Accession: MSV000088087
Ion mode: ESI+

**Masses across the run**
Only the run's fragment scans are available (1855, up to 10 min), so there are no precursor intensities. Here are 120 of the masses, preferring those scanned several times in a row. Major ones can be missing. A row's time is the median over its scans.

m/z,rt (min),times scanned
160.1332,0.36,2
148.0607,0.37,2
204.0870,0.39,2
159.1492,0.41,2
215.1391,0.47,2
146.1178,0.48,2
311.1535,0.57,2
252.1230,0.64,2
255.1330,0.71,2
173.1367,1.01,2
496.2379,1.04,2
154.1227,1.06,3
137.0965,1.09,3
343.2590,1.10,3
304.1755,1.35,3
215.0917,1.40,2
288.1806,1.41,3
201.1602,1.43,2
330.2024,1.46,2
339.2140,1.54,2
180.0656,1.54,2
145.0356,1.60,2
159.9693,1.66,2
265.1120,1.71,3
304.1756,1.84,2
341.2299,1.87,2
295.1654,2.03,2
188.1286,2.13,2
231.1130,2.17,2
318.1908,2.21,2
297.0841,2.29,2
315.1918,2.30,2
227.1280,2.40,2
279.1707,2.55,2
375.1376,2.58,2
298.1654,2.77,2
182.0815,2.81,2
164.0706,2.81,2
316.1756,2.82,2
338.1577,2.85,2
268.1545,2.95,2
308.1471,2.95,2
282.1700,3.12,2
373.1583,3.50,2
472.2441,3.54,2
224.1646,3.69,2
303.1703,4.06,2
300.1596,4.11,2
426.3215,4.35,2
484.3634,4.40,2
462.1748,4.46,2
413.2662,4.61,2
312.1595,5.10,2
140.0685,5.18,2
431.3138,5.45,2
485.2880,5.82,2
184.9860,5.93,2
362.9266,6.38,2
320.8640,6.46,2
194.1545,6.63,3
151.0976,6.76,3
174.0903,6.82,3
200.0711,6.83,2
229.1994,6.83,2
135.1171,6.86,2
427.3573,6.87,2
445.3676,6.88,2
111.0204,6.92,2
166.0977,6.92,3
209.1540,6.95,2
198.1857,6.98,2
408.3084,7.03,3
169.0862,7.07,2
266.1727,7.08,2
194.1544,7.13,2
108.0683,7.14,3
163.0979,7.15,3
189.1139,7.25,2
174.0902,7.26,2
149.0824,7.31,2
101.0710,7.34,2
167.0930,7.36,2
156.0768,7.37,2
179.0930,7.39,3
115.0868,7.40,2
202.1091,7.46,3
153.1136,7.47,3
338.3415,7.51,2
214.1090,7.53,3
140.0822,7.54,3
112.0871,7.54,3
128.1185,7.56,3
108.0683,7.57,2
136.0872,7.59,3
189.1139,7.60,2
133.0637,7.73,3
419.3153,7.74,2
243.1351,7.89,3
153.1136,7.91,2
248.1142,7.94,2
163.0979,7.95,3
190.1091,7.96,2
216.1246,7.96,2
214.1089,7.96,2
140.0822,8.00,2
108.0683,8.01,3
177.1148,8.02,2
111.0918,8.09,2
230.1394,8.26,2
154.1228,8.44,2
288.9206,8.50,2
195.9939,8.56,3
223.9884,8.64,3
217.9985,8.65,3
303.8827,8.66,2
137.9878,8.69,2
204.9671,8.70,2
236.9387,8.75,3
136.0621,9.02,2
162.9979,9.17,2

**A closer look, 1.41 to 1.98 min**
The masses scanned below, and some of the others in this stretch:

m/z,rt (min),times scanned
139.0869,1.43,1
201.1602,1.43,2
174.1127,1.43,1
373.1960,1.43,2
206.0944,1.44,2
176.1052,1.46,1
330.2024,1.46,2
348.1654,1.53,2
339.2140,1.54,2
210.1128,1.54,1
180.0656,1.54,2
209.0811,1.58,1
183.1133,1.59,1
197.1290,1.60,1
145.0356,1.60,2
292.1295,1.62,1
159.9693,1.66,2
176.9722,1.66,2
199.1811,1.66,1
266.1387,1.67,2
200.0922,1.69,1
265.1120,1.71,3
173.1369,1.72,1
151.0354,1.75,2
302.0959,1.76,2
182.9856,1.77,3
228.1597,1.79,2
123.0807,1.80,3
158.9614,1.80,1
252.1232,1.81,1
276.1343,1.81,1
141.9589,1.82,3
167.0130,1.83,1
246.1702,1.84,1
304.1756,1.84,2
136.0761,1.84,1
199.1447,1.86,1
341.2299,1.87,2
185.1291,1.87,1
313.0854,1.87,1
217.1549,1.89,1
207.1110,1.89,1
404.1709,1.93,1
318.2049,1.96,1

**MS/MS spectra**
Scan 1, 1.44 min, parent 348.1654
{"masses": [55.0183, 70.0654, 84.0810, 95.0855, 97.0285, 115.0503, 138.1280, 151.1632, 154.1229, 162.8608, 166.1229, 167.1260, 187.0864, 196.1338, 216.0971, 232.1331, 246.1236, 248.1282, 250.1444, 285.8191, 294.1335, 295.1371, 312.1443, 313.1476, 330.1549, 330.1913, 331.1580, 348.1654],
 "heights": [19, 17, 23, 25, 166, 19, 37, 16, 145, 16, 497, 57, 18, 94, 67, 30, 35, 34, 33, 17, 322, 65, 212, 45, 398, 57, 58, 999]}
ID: Composition C15H26NO8+; not identified further. Estimated probability 0.98.
Peak assignments: 84.0810 = C5H10N+; 95.0855 = C7H11+; 97.0285 = C5H5O2+; 138.1280 = C9H16N+; 154.1229 = C9H16NO+ (C6H10O7 lost); 166.1229 = C10H16NO+ (C5H10O7 lost); 196.1338 = C11H18NO2+ (C4H8O6 lost); 232.1331 = C14H18NO2+; 248.1282 = C14H18NO3+; 250.1444 = C14H20NO3+; 294.1335 = C15H20NO5+ (3 H2O lost); 312.1443 = C15H22NO6+ (2 H2O lost); 330.1549 = C15H24NO7+ (H2O lost); 348.1654 = C15H26NO8+ precursor

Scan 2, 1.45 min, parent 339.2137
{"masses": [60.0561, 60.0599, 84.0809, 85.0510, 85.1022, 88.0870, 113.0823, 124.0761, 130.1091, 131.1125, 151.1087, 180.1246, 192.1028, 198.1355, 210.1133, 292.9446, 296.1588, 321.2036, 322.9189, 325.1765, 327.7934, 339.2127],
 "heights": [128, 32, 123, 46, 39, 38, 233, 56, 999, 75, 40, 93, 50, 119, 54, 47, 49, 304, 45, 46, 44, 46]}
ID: Mass differences fit H2O to 321.2036. Candidate ion formulas, none certain: C15H27N6O3+, score 0.68. Top candidate: [M+H]+ of C15H26N6O3. Under C15H27N6O3+: assigned ions: 321.2036 C15H25N6O2+, 210.1133 C11H16NO3+, 198.1355 C8H16N5O+, 192.1028 C11H14NO2+, 180.1246 C8H14N5+, 124.0761 C7H10NO+, 113.0823 C4H9N4+, 84.0809 C5H10N+.

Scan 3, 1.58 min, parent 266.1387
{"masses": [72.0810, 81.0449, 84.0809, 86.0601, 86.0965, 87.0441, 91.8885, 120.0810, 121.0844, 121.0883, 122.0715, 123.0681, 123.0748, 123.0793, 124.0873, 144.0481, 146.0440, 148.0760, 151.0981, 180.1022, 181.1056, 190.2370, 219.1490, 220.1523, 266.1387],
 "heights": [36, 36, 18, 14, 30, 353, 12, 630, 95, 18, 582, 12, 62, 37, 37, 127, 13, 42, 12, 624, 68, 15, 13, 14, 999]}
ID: Composition C14H20NO4+; not identified further. Estimated probability 1.00.
Peak assignments: 72.0810 = C4H10N+ (C10H10O4 lost); 86.0965 = C5H12N+ (C9H8O4 lost); 87.0441 = C4H7O2+ (C10H13NO2 lost); 120.0810 = C8H10N+ (C6H10O4 lost); 148.0760 = C9H10NO+ (C5H10O3 lost); 180.1022 = C10H14NO2+ (C4H6O2 lost); 266.1387 = C14H20NO4+ precursor

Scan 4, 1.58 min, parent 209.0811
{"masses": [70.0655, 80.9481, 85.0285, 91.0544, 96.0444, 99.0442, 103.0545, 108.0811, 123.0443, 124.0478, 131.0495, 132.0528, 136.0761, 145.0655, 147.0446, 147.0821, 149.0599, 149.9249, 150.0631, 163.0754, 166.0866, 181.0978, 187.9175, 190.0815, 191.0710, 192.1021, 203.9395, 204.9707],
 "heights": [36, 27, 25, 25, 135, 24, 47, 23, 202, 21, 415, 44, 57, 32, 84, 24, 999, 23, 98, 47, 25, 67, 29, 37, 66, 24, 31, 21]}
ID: Composition C11H13O4+; not identified further. Estimated probability 1.00.
Peak assignments: 103.0545 = C8H7+ (C3H6O4 lost); 123.0443 = C7H7O2+ (C4H6O2 lost); 131.0495 = C9H7O+ (C2H6O3 lost); 147.0446 = C9H7O2+ (C2H6O2 lost); 149.0599 = C9H9O2+ (C2H4O2 lost); 163.0754 = C10H11O2+ (CH2O2 lost); 191.0710 = C11H11O3+ (H2O lost)

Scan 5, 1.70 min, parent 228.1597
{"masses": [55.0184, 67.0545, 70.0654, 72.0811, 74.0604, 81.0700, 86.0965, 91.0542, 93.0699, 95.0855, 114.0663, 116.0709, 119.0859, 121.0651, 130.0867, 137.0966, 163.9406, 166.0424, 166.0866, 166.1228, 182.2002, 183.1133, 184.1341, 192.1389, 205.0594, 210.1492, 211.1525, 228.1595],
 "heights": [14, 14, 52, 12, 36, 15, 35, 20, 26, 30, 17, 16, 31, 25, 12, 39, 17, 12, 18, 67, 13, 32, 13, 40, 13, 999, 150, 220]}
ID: Ion C12H22NO3+, likely [M+H]+ of C12H21NO3; structure open. Estimated probability 0.84.
Peak assignments: 70.0654 = C4H8N+ (C8H14O3 lost); 166.1228 = C10H16NO+ (C2H6O2 lost); 192.1389 = C12H18NO+ (2 H2O lost); 210.1492 = C12H20NO2+ (H2O lost); 228.1595 = C12H22NO3+ precursor

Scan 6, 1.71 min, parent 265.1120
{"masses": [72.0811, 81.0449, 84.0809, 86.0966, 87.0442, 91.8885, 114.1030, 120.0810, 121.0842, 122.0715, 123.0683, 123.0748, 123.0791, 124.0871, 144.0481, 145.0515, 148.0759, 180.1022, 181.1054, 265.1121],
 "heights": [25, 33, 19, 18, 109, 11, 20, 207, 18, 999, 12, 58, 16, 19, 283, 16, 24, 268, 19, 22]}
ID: Composition C12H17N4OS+; not identified further. Estimated probability 1.00. Likely class: Diazines.
Peak assignments: 120.0810 = C8H10N+ (C4H7N3OS lost); 122.0715 = C6H8N3+ (C6H9NOS lost); 144.0481 = C6H10NOS+ (C6H7N3 lost); 265.1121 = C12H17N4OS+ precursor

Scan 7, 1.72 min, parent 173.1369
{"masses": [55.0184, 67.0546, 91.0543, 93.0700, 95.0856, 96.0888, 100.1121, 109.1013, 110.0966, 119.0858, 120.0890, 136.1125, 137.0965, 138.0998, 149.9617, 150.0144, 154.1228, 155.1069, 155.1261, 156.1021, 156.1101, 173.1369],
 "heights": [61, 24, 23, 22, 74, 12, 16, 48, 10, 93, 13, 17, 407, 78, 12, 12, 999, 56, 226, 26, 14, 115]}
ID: [M+H]+ of C9H17NO2, probably gabapentin, NCC1(CC(=O)O)CCCCC1. Estimated probability 0.80. Likely class: Carboxylic acids and derivatives. The selected precursor is its M+1 isotope peak.

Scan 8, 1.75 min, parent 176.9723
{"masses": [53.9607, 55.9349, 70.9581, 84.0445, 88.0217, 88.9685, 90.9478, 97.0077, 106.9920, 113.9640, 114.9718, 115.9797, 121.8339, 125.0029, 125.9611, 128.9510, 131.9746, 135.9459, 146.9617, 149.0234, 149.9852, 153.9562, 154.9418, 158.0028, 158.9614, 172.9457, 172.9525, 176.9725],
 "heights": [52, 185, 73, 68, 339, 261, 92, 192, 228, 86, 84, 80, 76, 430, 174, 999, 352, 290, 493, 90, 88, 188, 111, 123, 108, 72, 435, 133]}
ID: Likely inorganic or metal-containing ion. Estimated probability 0.80.

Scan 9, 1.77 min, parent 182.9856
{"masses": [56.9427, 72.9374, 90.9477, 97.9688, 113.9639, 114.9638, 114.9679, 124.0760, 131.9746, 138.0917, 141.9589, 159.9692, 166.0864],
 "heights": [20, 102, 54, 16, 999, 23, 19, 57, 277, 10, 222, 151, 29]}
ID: Likely inorganic or metal-containing ion. Estimated probability 0.80.

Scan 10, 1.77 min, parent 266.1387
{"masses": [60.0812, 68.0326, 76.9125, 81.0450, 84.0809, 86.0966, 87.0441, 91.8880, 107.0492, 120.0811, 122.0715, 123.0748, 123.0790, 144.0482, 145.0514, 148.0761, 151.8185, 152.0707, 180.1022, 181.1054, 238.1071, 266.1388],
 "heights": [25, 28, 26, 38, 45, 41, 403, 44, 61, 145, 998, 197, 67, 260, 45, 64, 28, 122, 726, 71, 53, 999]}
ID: Tentative composition C14H20NO4+.

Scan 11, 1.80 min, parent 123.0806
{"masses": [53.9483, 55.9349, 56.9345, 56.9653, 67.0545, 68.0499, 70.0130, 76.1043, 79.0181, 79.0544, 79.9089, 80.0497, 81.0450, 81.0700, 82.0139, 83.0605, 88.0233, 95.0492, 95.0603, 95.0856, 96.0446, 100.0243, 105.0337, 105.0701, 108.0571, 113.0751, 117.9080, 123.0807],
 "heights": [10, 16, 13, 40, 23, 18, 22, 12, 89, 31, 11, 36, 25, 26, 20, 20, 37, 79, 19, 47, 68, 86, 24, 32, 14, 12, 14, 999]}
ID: Ion C8H11O+, likely [M+H]+ of C8H10O; structure open.

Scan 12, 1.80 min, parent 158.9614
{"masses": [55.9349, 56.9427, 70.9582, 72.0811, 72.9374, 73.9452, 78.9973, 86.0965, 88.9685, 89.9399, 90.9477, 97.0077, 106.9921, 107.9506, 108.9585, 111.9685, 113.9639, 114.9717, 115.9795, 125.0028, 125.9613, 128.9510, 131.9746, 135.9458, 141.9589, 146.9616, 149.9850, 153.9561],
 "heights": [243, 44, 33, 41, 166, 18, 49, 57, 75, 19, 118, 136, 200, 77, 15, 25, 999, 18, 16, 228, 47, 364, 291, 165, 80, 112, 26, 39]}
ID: Likely salt cluster ion. Estimated probability 0.80.

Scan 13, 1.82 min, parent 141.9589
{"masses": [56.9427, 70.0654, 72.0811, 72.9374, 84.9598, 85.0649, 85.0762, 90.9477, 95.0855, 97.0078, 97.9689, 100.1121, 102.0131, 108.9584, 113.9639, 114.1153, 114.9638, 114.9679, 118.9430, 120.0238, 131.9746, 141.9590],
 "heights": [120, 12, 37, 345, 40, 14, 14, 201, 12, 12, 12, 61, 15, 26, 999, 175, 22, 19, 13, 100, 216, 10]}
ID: Likely inorganic or metal-containing ion. Estimated probability 0.80.

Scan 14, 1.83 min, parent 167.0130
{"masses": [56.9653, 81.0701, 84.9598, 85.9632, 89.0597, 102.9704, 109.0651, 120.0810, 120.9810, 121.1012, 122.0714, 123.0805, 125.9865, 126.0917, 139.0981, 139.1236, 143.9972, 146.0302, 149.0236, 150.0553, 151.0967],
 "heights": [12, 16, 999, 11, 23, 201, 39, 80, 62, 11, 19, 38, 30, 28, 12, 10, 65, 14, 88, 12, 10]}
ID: Likely inorganic or metal-containing ion. Estimated probability 0.80.

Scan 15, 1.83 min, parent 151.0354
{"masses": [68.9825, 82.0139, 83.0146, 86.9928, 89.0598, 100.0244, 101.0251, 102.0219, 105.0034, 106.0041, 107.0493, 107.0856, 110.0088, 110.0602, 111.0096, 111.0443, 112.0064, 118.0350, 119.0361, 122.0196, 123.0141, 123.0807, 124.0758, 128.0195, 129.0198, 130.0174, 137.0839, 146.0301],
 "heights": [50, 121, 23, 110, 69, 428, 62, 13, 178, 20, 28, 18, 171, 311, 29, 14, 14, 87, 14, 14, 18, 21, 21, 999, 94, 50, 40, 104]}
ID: Probably not a sample metabolite as such: magnesium adduct ion, MgC5H7N2O2+. This scan alone may not settle the call. Estimated probability 0.77.

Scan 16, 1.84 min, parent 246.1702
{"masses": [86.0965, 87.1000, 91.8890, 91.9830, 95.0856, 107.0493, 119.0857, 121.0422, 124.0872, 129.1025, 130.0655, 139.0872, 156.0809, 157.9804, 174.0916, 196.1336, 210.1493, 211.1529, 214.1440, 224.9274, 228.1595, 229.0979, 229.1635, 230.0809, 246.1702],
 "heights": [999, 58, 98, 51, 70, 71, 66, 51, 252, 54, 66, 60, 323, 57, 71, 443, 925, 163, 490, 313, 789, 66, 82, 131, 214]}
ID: Composition C12H24NO4+; not identified further. Estimated probability 1.00.
Peak assignments: 86.0965 = C5H12N+ (C7H12O4 lost); 95.0856 = C7H11+ (C5H13NO4 lost); 107.0493 = C7H7O+; 119.0857 = C9H11+; 130.0655 = C9H8N+; 196.1336 = C11H18NO2+; 210.1493 = C12H20NO2+ (2 H2O lost); 214.1440 = C11H20NO3+ (CH4O lost); 228.1595 = C12H22NO3+ (H2O lost); 246.1702 = C12H24NO4+ precursor

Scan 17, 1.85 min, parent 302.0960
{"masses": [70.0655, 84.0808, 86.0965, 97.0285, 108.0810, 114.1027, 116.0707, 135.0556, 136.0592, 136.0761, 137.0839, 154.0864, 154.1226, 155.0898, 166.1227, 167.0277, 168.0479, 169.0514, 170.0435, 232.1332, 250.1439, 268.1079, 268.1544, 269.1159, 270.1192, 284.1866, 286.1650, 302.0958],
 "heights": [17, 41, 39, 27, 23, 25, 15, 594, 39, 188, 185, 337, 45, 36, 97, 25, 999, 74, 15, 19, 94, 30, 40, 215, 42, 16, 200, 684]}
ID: Tentatively Cc1c[nH]c(CSc2nc3ccc(O)cc3[nH]2)c(C)c1=O (C15H15N3O2S, [M+H]+). Estimated probability 0.57. Likely class: Benzimidazoles.
Peak assignments: 84.0808 = C5H10N+; 135.0556 = C7H7N2O+ (C8H9NOS lost); 136.0761 = C8H10NO+ (C7H6N2OS lost); 137.0839 = C8H11NO+•; 154.0864 = C8H12NO2+ (C7H4N2S lost); 168.0479 = C8H10NOS+ (C7H6N2O lost); 269.1159 = C15H15N3O2+•; 302.0958 = C15H16N3O2S+ precursor
Possible structures for C15H15N3O2S [M+H]+ (probability): Cc1c[nH]c(CSc2nc3ccc(O)cc3[nH]2)c(C)c1=O (57%); COc1ccnc(CSc2nc3c(O)cccc3[nH]2)c1C (in silico) (4%); not listed (39%)

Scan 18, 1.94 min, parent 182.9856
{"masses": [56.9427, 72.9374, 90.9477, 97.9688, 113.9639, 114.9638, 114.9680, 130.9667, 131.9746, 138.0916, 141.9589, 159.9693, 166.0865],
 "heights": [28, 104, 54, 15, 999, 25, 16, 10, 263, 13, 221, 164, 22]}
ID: Likely inorganic or metal-containing ion. Estimated probability 0.80.

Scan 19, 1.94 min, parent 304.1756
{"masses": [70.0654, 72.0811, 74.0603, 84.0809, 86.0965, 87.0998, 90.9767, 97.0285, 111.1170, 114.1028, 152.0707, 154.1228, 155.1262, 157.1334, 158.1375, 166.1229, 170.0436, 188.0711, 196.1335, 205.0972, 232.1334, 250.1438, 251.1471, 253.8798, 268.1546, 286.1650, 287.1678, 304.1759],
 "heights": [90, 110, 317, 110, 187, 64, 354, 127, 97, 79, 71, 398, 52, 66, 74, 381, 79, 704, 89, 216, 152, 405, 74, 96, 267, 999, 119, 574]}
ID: Tentative composition C14H26NO6+. The call may need more than this one scan. Estimated probability 0.56.
Peak assignments: 70.0654 = C4H8N+; 72.0811 = C4H10N+; 74.0603 = C3H8NO+; 84.0809 = C5H10N+; 86.0965 = C5H12N+; 97.0285 = C5H5O2+; 111.1170 = C8H15+ (C6H11NO6 lost); 152.0707 = C8H10NO2+; 154.1228 = C9H16NO+ (C5H10O5 lost); 166.1229 = C10H16NO+ (C4H10O5 lost); 188.0711 = C11H10NO2+; 196.1335 = C11H18NO2+ (C3H8O4 lost); 232.1334 = C14H18NO2+; 250.1438 = C14H20NO3+ (3 H2O lost); 268.1546 = C14H22NO4+ (2 H2O lost); 286.1650 = C14H24NO5+ (H2O lost); 304.1759 = C14H26NO6+ precursor

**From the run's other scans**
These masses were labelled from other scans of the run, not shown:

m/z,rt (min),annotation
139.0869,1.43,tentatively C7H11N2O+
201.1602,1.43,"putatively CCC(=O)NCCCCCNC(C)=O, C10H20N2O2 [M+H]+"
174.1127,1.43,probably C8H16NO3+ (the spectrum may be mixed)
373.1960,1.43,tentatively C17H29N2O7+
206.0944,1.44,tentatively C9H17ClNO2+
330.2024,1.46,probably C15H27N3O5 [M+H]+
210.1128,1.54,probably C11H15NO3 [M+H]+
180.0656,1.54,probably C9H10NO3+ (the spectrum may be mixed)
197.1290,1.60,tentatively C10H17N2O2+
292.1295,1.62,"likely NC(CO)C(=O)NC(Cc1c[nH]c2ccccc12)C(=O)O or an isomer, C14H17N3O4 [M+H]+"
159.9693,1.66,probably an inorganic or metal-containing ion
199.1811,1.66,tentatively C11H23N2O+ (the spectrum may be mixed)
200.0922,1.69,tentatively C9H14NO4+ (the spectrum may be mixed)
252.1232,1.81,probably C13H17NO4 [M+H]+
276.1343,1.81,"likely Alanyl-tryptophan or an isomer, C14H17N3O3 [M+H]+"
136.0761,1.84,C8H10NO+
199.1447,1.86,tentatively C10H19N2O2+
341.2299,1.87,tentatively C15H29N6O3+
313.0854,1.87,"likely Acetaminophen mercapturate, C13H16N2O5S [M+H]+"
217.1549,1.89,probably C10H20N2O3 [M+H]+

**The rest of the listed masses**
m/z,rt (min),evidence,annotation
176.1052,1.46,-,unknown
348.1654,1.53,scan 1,C15H26NO8+
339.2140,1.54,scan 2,unknown
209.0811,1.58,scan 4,C11H13O4+
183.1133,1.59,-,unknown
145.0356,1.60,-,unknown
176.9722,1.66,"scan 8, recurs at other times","probably an inorganic or metal-containing ion (perhaps background, or a peak's tail)"
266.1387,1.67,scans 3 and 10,C14H20NO4+
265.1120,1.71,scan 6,C12H17N4OS+
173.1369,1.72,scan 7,perhaps an isotope peak of C9H18NO2+
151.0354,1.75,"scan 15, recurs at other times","probably a magnesium adduct ion (perhaps background, or a peak's tail)"
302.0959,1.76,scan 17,"tentatively Cc1c[nH]c(CSc2nc3ccc(O)cc3[nH]2)c(C)c1=O, C15H15N3O2S [M+H]+"
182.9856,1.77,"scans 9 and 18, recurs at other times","probably an inorganic or metal-containing ion (perhaps background, or a peak's tail)"
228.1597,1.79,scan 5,probably C12H21NO3 [M+H]+
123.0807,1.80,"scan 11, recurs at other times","probably C8H10O [M+H]+ (perhaps background, or a peak's tail)"
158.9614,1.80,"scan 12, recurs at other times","probably a salt cluster ion (perhaps background, or a peak's tail)"
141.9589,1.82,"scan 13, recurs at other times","probably an inorganic or metal-containing ion (perhaps background, or a peak's tail)"
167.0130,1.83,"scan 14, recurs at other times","probably an inorganic or metal-containing ion (perhaps background, or a peak's tail)"
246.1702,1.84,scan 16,C12H24NO4+
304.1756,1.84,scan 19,tentatively C14H26NO6+
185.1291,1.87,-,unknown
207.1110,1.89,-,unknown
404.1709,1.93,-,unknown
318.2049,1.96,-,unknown